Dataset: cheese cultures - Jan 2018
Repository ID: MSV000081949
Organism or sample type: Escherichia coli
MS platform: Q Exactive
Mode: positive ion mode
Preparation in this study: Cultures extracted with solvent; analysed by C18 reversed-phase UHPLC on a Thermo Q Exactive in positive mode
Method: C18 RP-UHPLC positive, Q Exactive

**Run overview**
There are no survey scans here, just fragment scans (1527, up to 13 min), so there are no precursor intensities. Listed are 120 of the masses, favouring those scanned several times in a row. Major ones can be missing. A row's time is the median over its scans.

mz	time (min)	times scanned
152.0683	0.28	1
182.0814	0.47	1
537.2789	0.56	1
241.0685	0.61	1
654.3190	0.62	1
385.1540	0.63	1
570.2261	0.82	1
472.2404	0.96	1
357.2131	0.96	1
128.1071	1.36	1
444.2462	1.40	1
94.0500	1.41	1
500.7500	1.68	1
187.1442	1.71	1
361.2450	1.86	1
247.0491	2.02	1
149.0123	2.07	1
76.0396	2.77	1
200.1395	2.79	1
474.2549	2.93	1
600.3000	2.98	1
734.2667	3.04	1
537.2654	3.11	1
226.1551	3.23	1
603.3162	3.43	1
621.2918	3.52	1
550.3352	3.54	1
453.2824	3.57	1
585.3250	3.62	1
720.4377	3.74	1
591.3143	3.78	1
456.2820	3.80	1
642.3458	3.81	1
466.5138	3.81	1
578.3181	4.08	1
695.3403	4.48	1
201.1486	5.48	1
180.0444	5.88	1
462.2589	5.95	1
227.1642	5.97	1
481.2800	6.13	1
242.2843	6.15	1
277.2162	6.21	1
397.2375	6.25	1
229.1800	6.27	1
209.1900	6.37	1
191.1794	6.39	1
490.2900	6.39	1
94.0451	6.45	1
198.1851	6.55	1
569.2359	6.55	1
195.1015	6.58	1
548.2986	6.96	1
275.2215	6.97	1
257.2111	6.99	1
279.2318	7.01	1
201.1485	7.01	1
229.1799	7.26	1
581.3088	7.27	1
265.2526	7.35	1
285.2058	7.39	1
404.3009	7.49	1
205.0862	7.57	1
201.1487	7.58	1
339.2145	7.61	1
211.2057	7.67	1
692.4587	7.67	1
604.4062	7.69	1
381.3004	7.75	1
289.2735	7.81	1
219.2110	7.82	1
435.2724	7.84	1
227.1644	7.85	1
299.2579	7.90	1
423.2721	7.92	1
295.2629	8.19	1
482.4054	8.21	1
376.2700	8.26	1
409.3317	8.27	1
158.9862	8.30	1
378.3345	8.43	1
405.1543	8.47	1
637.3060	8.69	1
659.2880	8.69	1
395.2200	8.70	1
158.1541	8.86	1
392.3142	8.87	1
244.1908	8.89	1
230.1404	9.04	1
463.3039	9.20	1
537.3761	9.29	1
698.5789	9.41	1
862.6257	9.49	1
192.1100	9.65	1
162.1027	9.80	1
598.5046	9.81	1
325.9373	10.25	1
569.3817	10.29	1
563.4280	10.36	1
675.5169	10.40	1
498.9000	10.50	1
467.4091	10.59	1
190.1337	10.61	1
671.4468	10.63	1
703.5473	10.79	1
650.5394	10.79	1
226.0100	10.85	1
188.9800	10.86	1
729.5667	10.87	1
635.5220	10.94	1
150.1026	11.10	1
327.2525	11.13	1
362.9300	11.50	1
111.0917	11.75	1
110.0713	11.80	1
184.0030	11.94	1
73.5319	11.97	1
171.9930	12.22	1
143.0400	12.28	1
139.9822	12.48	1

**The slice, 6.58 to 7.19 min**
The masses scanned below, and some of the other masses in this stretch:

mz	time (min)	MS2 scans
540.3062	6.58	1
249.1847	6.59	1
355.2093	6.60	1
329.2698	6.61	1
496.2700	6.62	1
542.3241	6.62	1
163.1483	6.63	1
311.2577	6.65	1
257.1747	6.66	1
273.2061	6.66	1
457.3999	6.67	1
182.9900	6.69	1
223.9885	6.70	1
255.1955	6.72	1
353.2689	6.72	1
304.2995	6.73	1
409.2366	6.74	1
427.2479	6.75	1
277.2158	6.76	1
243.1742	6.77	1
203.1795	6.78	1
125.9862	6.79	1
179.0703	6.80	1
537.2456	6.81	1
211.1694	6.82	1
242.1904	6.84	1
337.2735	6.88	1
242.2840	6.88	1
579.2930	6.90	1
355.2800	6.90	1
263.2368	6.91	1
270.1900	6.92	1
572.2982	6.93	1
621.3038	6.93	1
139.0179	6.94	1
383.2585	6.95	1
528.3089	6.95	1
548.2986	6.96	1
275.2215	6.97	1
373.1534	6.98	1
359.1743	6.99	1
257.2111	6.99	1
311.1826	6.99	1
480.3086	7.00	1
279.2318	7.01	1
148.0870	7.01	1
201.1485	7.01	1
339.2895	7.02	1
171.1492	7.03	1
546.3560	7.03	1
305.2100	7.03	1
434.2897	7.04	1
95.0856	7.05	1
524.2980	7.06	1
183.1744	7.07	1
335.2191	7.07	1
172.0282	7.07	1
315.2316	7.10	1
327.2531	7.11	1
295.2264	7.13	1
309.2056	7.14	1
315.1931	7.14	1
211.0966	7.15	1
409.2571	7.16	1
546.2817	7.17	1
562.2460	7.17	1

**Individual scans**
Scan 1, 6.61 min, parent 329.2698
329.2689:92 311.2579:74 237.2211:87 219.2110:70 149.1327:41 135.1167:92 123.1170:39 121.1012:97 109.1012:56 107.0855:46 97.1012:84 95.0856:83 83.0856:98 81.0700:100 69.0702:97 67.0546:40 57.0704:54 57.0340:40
Lipid MG 16:1 (C19H36O4, [M+H]+); chains and positions are not fixed.
Assigned peaks:
- 57.0340 C3H5O+
- 57.0704 C4H9+
- 67.0546 C5H7+
- 69.0702 C5H9+
- 81.0700 C6H9+
- 83.0856 C6H11+
- 95.0856 C7H11+
- 97.1012 C7H13+
- 107.0855 C8H11+
- 109.1012 C8H13+
- 121.1012 C9H13+
- 123.1170 C9H15+
- 135.1167 C10H15+
- 149.1327 C11H17+
- 219.2110 C16H27+
- 237.2211 C16H29O+ (loss of C3H8O3)
- 311.2579 C19H35O3+ (loss of H2O)
- 329.2689 C19H37O4+ (precursor)

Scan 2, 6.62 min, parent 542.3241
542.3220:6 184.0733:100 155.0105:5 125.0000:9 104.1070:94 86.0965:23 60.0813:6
Fragments are those of a lysophosphatidylcholine. Mass fits LPC 20:5, C28H48NO7P, as [M+H]+.
Assigned peaks:
- 60.0813 C3H10N+
- 86.0965 C5H12N+
- 104.1070 C5H14NO+
- 125.0000 C2H6O4P+
- 155.0105 C3H8O5P+
- 184.0733 C5H15NO4P+
- 542.3220 C28H49NO7P+ (precursor)

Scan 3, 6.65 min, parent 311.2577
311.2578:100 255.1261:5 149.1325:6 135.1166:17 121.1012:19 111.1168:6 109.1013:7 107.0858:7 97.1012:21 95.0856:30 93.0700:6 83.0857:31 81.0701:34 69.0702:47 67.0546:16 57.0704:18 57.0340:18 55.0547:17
Composition C19H35O3+; not identified further.
Assigned peaks:
- 55.0547 C4H7+
- 57.0340 C3H5O+
- 57.0704 C4H9+
- 67.0546 C5H7+
- 69.0702 C5H9+
- 81.0701 C6H9+
- 83.0857 C6H11+
- 93.0700 C7H9+
- 95.0856 C7H11+
- 97.1012 C7H13+
- 107.0858 C8H11+
- 109.1013 C8H13+
- 111.1168 C8H15+
- 121.1012 C9H13+ (loss of C10H22O3)
- 135.1166 C10H15+ (loss of C9H20O3)
- 149.1325 C11H17+ (loss of C8H18O3)
- 311.2578 C19H35O3+ (precursor)

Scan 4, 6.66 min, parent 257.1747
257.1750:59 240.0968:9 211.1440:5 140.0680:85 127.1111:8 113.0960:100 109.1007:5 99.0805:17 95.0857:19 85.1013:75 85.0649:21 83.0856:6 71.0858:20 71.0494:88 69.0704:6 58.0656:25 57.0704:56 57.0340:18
Tentative composition C14H25O4+.
Assigned peaks:
- 57.0340 C3H5O+
- 57.0704 C4H9+
- 69.0704 C5H9+ (loss of C9H16O4)
- 71.0494 C4H7O+ (loss of C10H18O3)
- 71.0858 C5H11+ (loss of C9H14O4)
- 83.0856 C6H11+ (loss of C8H14O4)
- 85.0649 C5H9O+ (loss of C9H16O3)
- 85.1013 C6H13+ (loss of C8H12O4)
- 95.0857 C7H11+ (loss of C7H14O4)
- 99.0805 C6H11O+ (loss of C8H14O3)
- 109.1007 C8H13+ (loss of C6H12O4)
- 113.0960 C7H13O+ (loss of C7H12O3)
- 127.1111 C8H15O+ (loss of C6H10O3)
- 257.1750 C14H25O4+ (precursor)

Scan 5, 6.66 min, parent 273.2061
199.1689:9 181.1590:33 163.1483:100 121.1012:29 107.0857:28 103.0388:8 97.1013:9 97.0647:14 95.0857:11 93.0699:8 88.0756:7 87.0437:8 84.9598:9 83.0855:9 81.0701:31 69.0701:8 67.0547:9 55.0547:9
Composition C15H29O4+; not identified further.
Assigned peaks:
- 55.0547 C4H7+
- 67.0547 C5H7+
- 69.0701 C5H9+
- 81.0701 C6H9+ (loss of C9H20O4)
- 83.0855 C6H11+ (loss of C9H18O4)
- 87.0437 C4H7O2+ (loss of C11H22O2)
- 93.0699 C7H9+
- 95.0857 C7H11+ (loss of C8H18O4)
- 97.0647 C6H9O+ (loss of C9H20O3)
- 97.1013 C7H13+ (loss of C8H16O4)
- 103.0388 C4H7O3+ (loss of C11H22O)
- 107.0857 C8H11+
- 121.1012 C9H13+
- 163.1483 C12H19+
- 181.1590 C12H21O+ (loss of C3H8O3)
- 199.1689 C12H23O2+ (loss of C3H6O2)

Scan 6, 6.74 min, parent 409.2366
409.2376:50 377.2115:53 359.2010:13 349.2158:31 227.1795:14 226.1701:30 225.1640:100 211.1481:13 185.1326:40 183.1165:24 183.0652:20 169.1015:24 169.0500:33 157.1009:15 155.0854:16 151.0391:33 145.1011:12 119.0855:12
Tentative composition C26H33O4+.
Assigned peaks:
- 119.0855 C9H11+
- 145.1011 C11H13+
- 151.0391 C8H7O3+
- 155.0854 C12H11+
- 157.1009 C12H13+
- 169.0500 C8H9O4+
- 169.1015 C13H13+
- 183.0652 C9H11O4+
- 183.1165 C14H15+
- 185.1326 C14H17+
- 211.1481 C16H19+ (loss of C10H14O4)
- 225.1640 C17H21+ (loss of C9H12O4)
- 227.1795 C17H23+ (loss of C9H10O4)
- 349.2158 C24H29O2+ (loss of C2H4O2)
- 359.2010 C25H27O2+
- 377.2115 C25H29O3+ (loss of CH4O)
- 409.2376 C26H33O4+ (precursor)

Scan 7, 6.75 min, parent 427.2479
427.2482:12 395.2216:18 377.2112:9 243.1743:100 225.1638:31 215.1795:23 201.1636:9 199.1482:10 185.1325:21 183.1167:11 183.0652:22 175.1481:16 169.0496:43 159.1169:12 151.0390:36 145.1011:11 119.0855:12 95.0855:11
Composition C26H35O5+; not identified further.
Assigned peaks:
- 95.0855 C7H11+
- 119.0855 C9H11+
- 145.1011 C11H13+
- 151.0390 C8H7O3+
- 159.1169 C12H15+
- 169.0496 C8H9O4+
- 175.1481 C13H19+
- 183.0652 C9H11O4+
- 183.1167 C14H15+
- 185.1325 C14H17+
- 199.1482 C15H19+
- 201.1636 C15H21+
- 215.1795 C16H23+
- 225.1638 C17H21+
- 243.1743 C17H23O+ (loss of C9H12O4)
- 377.2112 C25H29O3+
- 395.2216 C25H31O4+ (loss of CH4O)
- 427.2482 C26H35O5+ (precursor)

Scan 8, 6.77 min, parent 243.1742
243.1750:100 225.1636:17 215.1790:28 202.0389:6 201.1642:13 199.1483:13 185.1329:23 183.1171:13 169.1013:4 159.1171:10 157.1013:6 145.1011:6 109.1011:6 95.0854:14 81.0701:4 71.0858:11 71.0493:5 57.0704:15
Composition C17H23O+; not identified further.
Assigned peaks:
- 57.0704 C4H9+ (loss of C13H14O)
- 71.0493 C4H7O+ (loss of C13H16)
- 71.0858 C5H11+ (loss of C12H12O)
- 81.0701 C6H9+ (loss of C11H14O)
- 95.0854 C7H11+ (loss of C10H12O)
- 109.1011 C8H13+ (loss of C9H10O)
- 145.1011 C11H13+ (loss of C6H10O)
- 157.1013 C12H13+ (loss of C5H10O)
- 159.1171 C12H15+ (loss of C5H8O)
- 169.1013 C13H13+ (loss of C4H10O)
- 183.1171 C14H15+ (loss of C3H8O)
- 185.1329 C14H17+ (loss of C3H6O)
- 199.1483 C15H19+ (loss of C2H4O)
- 201.1642 C15H21+ (loss of C2H2O)
- 215.1790 C16H23+ (loss of CO)
- 225.1636 C17H21+ (loss of H2O)
- 243.1750 C17H23O+ (precursor)

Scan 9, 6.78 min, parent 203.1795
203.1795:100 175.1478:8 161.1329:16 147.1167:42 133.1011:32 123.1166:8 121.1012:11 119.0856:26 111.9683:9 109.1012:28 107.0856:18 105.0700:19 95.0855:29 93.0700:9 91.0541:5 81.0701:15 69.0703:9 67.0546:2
Composition C15H23+; not identified further.
Assigned peaks:
- 67.0546 C5H7+ (loss of C10H16)
- 69.0703 C5H9+ (loss of C10H14)
- 81.0701 C6H9+ (loss of C9H14)
- 91.0541 C7H7+ (loss of C8H16)
- 93.0700 C7H9+ (loss of C8H14)
- 95.0855 C7H11+ (loss of C8H12)
- 105.0700 C8H9+ (loss of C7H14)
- 107.0856 C8H11+ (loss of C7H12)
- 109.1012 C8H13+ (loss of C7H10)
- 119.0856 C9H11+ (loss of C6H12)
- 121.1012 C9H13+ (loss of C6H10)
- 123.1166 C9H15+ (loss of C6H8)
- 133.1011 C10H13+ (loss of C5H10)
- 147.1167 C11H15+ (loss of C4H8)
- 161.1329 C12H17+ (loss of C3H6)
- 175.1478 C13H19+ (loss of C2H4)
- 203.1795 C15H23+ (precursor)

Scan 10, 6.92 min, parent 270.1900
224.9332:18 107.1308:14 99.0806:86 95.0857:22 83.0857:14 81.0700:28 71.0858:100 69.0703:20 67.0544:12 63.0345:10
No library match. No confident formula. By mass alone: 99.0806 C6H11O+, 95.0857 C7H11+, 83.0857 C6H11+, 81.0700 C6H9+, 71.0858 C5H11+, 69.0703 C5H9+, 67.0544 C5H7+.

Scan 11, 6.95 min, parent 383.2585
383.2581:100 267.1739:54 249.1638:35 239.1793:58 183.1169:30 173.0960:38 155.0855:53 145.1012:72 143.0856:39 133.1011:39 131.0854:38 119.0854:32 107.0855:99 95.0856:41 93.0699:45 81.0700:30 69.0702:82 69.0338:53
Composition C25H35O3+; not identified further.
Assigned peaks:
- 69.0338 C4H5O+
- 69.0702 C5H9+
- 81.0700 C6H9+
- 93.0699 C7H9+
- 95.0856 C7H11+
- 107.0855 C8H11+
- 119.0854 C9H11+
- 131.0854 C10H11+
- 133.1011 C10H13+
- 143.0856 C11H11+
- 145.1012 C11H13+
- 155.0855 C12H11+
- 173.0960 C12H13O+
- 183.1169 C14H15+
- 239.1793 C18H23+ (loss of C7H12O3)
- 249.1638 C19H21+ (loss of C6H14O3)
- 267.1739 C19H23O+ (loss of C6H12O2)
- 383.2581 C25H35O3+ (precursor)

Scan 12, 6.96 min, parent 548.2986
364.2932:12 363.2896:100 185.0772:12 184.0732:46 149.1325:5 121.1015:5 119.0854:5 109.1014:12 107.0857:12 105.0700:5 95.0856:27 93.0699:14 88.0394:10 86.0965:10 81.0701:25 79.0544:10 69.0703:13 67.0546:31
Lipid LPS 20:3 (C26H46NO9P, [M+H]+); chains and positions are not fixed.
Assigned peaks:
- 67.0546 C5H7+
- 69.0703 C5H9+
- 79.0544 C6H7+
- 81.0701 C6H9+
- 86.0965 C5H12N+
- 88.0394 C3H6NO2+
- 93.0699 C7H9+
- 95.0856 C7H11+
- 105.0700 C8H9+
- 107.0857 C8H11+
- 109.1014 C8H13+
- 119.0854 C9H11+
- 121.1015 C9H13+
- 149.1325 C11H17+
- 184.0732 C5H15NO4P+
- 363.2896 C23H39O3+ (loss of C3H8NO6P)

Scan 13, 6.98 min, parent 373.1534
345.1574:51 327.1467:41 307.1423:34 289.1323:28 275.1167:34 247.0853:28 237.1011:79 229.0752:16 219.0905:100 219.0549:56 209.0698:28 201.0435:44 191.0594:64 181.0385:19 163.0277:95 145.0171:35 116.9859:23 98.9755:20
Likely metal adduct ion.

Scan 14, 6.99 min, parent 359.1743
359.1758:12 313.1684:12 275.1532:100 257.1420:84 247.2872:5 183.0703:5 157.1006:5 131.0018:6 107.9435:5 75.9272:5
Likely metal adduct ion.

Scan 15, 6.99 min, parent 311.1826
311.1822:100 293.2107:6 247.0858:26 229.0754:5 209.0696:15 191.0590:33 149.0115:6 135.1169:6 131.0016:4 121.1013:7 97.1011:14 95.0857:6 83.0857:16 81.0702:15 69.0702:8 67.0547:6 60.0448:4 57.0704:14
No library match. No confident formula. By mass alone: 135.1169 C10H15+, 121.1013 C9H13+, 97.1011 C7H13+, 95.0857 C7H11+, 83.0857 C6H11+, 81.0702 C6H9+, 69.0702 C5H9+, 67.0547 C5H7+, 60.0448 C2H6NO+, 57.0704 C4H9+.

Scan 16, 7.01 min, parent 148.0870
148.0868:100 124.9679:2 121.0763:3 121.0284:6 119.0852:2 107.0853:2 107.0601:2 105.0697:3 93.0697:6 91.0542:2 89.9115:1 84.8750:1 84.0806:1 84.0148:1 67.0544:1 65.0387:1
Composition C8H10N3+; not identified further.

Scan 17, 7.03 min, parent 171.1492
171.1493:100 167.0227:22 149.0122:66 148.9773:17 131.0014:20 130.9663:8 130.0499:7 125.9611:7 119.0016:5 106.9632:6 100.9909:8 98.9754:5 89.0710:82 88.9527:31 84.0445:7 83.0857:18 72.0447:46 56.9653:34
[M+H]+ of C9H18N2O; a weak lead is 3-Cyclohexyl-1,1-dimethylurea, CN(C)C(=O)NC1CCCCC1 or something close to it.

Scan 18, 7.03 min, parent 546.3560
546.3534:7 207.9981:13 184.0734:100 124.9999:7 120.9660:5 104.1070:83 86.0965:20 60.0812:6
Lipid: LPC 20:3 (C28H52NO7P, [M+H]+).
Assigned peaks:
- 60.0812 C3H10N+
- 86.0965 C5H12N+
- 104.1070 C5H14NO+
- 124.9999 C2H6O4P+
- 184.0734 C5H15NO4P+
- 546.3534 C28H53NO7P+ (precursor)

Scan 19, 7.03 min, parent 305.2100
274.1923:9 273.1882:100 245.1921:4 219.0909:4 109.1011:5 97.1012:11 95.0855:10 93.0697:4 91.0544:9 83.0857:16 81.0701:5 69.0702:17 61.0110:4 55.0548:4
Tentative composition C19H29O3+. Some main peaks are unassigned, so the spectrum may be mixed.

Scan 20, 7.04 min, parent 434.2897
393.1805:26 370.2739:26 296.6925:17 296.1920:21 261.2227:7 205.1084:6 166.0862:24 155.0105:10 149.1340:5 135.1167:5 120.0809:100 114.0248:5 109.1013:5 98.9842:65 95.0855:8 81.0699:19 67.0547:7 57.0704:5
Composition C25H40NO5+; not identified further.
Assigned peaks:
- 57.0704 C4H9+
- 67.0547 C5H7+
- 81.0699 C6H9+
- 95.0855 C7H11+
- 109.1013 C8H13+
- 120.0809 C8H10N+
- 135.1167 C10H15+
- 166.0862 C9H12NO2+
- 370.2739 C24H36NO2+ (loss of CH2O2 + H2O)
Chance of each structure for C25H39NO5 [M+H]+:
- O=C(O)CCCCCCCCCCCCCCC(=O)NC(Cc1ccccc1)C(=O)O (in silico): 11%
- CCCCCCCCCCOC(=O)CCCCC(=O)NC(Cc1ccccc1)C(=O)O (in silico): 4%
- not listed: 85%

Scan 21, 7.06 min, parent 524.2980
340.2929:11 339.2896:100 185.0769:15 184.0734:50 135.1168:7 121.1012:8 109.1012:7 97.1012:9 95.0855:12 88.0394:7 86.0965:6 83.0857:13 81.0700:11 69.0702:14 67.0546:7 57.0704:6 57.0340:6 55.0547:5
Ion C24H47NO9P+, likely [M+H]+ of C24H46NO9P; structure open.
Assigned peaks:
- 55.0547 C4H7+
- 57.0340 C3H5O+
- 57.0704 C4H9+
- 67.0546 C5H7+
- 69.0702 C5H9+
- 81.0700 C6H9+
- 83.0857 C6H11+
- 86.0965 C5H12N+
- 88.0394 C3H6NO2+
- 95.0855 C7H11+
- 97.1012 C7H13+
- 109.1012 C8H13+
- 121.1012 C9H13+
- 135.1168 C10H15+
- 184.0734 C5H15NO4P+
- 339.2896 C21H39O3+ (loss of C3H8NO6P)

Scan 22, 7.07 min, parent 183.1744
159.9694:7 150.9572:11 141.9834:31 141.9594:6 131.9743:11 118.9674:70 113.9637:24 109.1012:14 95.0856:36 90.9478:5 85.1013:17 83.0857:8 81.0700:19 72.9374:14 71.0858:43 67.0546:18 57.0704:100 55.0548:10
Likely Dodecanoic acid, CCCCCCCCCCCC(=O)O or a close isomer (C12H24O2, [M+H-H2O]+).
Assigned peaks:
- 55.0548 C4H7+ (loss of C8H16O)
- 57.0704 C4H9+ (loss of C8H14O)
- 67.0546 C5H7+ (loss of C7H16O)
- 71.0858 C5H11+ (loss of C7H12O)
- 81.0700 C6H9+ (loss of C6H14O)
- 83.0857 C6H11+ (loss of C6H12O)
- 85.1013 C6H13+ (loss of C6H10O)
- 95.0856 C7H11+ (loss of C5H12O)
- 109.1012 C8H13+ (loss of C4H10O)

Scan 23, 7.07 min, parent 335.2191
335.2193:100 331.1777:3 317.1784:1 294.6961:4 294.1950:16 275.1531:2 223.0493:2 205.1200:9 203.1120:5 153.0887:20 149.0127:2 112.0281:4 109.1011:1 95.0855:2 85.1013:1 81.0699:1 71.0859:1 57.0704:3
Ion C18H32NaO4+, likely [M+Na]+ of C18H32O4; structure open.
Assigned peaks:
- 57.0704 C4H9+
- 71.0859 C5H11+
- 81.0699 C6H9+
- 85.1013 C6H13+
- 95.0855 C7H11+
- 109.1011 C8H13+
- 153.0887 C7H14NaO2+ (loss of C11H18O2)
- 205.1200 C11H18NaO2+ (loss of C7H14O2)
- 335.2193 C18H32NaO4+ (precursor)
Chance of each structure for C18H32O4 [M+Na]+:
- CCCCCCC(=O)OCC=CCOC(=O)CCCCCC (in silico): 7%
- CCCCCCC(=O)OOC(=O)C1CC(C)CCC1C(C)C: 4%
- 11-heptanoyloxyundec-9-enoic acid, CCCCCCC(=O)OCC=CCCCCCCCC(=O)O: 4%
- CCCCCCC(=O)OOC(=O)C1(C(C)C)CCC(C)CC1: 3%
- not listed: 82%

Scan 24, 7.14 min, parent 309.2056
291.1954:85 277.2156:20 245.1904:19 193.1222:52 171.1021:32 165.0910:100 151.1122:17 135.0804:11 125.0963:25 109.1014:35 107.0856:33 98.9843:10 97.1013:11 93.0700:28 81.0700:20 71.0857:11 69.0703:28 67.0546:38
Ion C18H29O4+, likely [M+H]+ of C18H28O4; structure open.
Assigned peaks:
- 67.0546 C5H7+
- 69.0703 C5H9+
- 71.0857 C5H11+
- 81.0700 C6H9+
- 93.0700 C7H9+
- 97.1013 C7H13+
- 107.0856 C8H11+
- 109.1014 C8H13+
- 125.0963 C8H13O+ (loss of C10H16O3)
- 135.0804 C9H11O+ (loss of C9H18O3)
- 151.1122 C10H15O+ (loss of C8H14O3)
- 165.0910 C10H13O2+ (loss of C8H16O2)
- 171.1021 C9H15O3+ (loss of C9H14O)
- 193.1222 C12H17O2+ (loss of C6H12O2)
- 245.1904 C17H25O+ (loss of CH2O2 + H2O)
- 291.1954 C18H27O3+ (loss of H2O)

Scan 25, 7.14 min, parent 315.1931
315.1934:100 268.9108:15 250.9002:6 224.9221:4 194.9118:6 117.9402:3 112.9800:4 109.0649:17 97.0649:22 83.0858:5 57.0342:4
Composition C18H28NaO3+; not identified further. Another ion of the same compound would help confirm this.
Assigned peaks:
- 57.0342 C3H5O+
- 83.0858 C6H11+
- 97.0649 C6H9O+
- 109.0649 C7H9O+
- 315.1934 C18H28NaO3+ (precursor)

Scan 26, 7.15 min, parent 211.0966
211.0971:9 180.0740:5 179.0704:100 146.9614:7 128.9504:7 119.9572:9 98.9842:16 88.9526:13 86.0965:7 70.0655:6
Ion C11H15O4+, likely [M+H]+ of C11H14O4; structure open.
Assigned peaks:
- 179.0704 C10H11O3+ (loss of CH4O)
- 211.0971 C11H15O4+ (precursor)

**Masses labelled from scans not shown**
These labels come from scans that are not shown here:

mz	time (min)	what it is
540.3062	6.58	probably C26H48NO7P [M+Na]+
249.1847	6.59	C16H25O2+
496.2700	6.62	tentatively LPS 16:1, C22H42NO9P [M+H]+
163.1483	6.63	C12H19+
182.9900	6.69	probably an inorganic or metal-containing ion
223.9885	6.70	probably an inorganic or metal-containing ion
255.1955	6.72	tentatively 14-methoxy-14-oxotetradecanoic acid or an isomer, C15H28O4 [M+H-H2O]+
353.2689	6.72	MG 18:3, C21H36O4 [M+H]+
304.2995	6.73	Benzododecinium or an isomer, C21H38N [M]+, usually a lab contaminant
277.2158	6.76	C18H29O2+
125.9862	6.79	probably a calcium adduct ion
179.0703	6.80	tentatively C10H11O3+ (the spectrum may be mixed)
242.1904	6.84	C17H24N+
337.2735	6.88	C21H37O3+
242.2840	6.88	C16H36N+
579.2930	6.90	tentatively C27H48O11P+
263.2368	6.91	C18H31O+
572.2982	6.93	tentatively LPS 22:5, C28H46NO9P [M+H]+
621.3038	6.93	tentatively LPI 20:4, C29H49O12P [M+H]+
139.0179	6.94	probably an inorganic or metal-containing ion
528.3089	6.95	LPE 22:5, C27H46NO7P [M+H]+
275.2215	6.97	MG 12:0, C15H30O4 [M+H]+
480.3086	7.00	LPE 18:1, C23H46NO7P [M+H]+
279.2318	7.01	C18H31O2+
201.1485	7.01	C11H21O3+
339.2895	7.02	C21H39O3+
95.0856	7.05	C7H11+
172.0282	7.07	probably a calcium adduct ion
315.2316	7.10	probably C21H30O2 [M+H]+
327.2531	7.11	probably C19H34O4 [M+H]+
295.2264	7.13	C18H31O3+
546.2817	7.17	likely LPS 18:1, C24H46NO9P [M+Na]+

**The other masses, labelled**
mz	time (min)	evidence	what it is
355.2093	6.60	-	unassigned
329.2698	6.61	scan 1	MG 16:1, C19H36O4 [M+H]+
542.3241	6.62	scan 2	LPC 20:5, C28H48NO7P [M+H]+
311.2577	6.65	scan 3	C19H35O3+
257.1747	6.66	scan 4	tentatively C14H25O4+
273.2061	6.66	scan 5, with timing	probably [M+H]+ of the molecule that gives 255.1955 (tentatively 14-methoxy-14-oxotetradecanoic acid or an isomer)
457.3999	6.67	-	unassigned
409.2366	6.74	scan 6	tentatively C26H33O4+
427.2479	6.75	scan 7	C26H35O5+
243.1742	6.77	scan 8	C17H23O+
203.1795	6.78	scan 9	C15H23+
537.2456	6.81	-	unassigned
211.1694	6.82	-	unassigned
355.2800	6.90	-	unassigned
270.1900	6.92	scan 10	unassigned
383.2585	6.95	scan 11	C25H35O3+
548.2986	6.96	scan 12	LPS 20:3, C26H46NO9P [M+H]+
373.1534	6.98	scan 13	probably a metal adduct ion
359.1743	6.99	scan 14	probably a metal adduct ion
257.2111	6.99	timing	probably [M+H-H2O]+ of the molecule that gives 275.2215 (MG 12:0)
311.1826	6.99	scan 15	unassigned
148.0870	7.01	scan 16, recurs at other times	probably C8H10N3+ (perhaps background, or a peak's tail)
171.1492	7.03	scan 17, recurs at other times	tentatively 3-Cyclohexyl-1,1-dimethylurea or an isomer, C9H18N2O [M+H]+ (perhaps background, or a peak's tail)
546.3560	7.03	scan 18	LPC 20:3, C28H52NO7P [M+H]+
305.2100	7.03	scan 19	tentatively C19H29O3+ (the spectrum may be mixed)
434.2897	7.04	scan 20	C25H40NO5+
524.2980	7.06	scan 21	probably C24H46NO9P [M+H]+
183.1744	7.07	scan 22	likely Dodecanoic acid or an isomer, C12H24O2 [M+H-H2O]+
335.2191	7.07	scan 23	probably C18H32O4 [M+Na]+
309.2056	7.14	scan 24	probably C18H28O4 [M+H]+
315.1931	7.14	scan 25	probably C18H28NaO3+
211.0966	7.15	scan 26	probably C11H14O4 [M+H]+
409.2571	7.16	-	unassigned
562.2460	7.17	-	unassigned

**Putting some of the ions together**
- At 6.72 min, 2 masses probably come from one molecule, tentatively 14-methoxy-14-oxotetradecanoic acid or an isomer (C15H28O4): 255.1955 [M+H-H2O]+ and 273.2061 [M+H]+.
- At 6.97 min, 2 masses probably come from one molecule, MG 12:0 (C15H30O4): 275.2215 [M+H]+ and 257.2111 [M+H-H2O]+.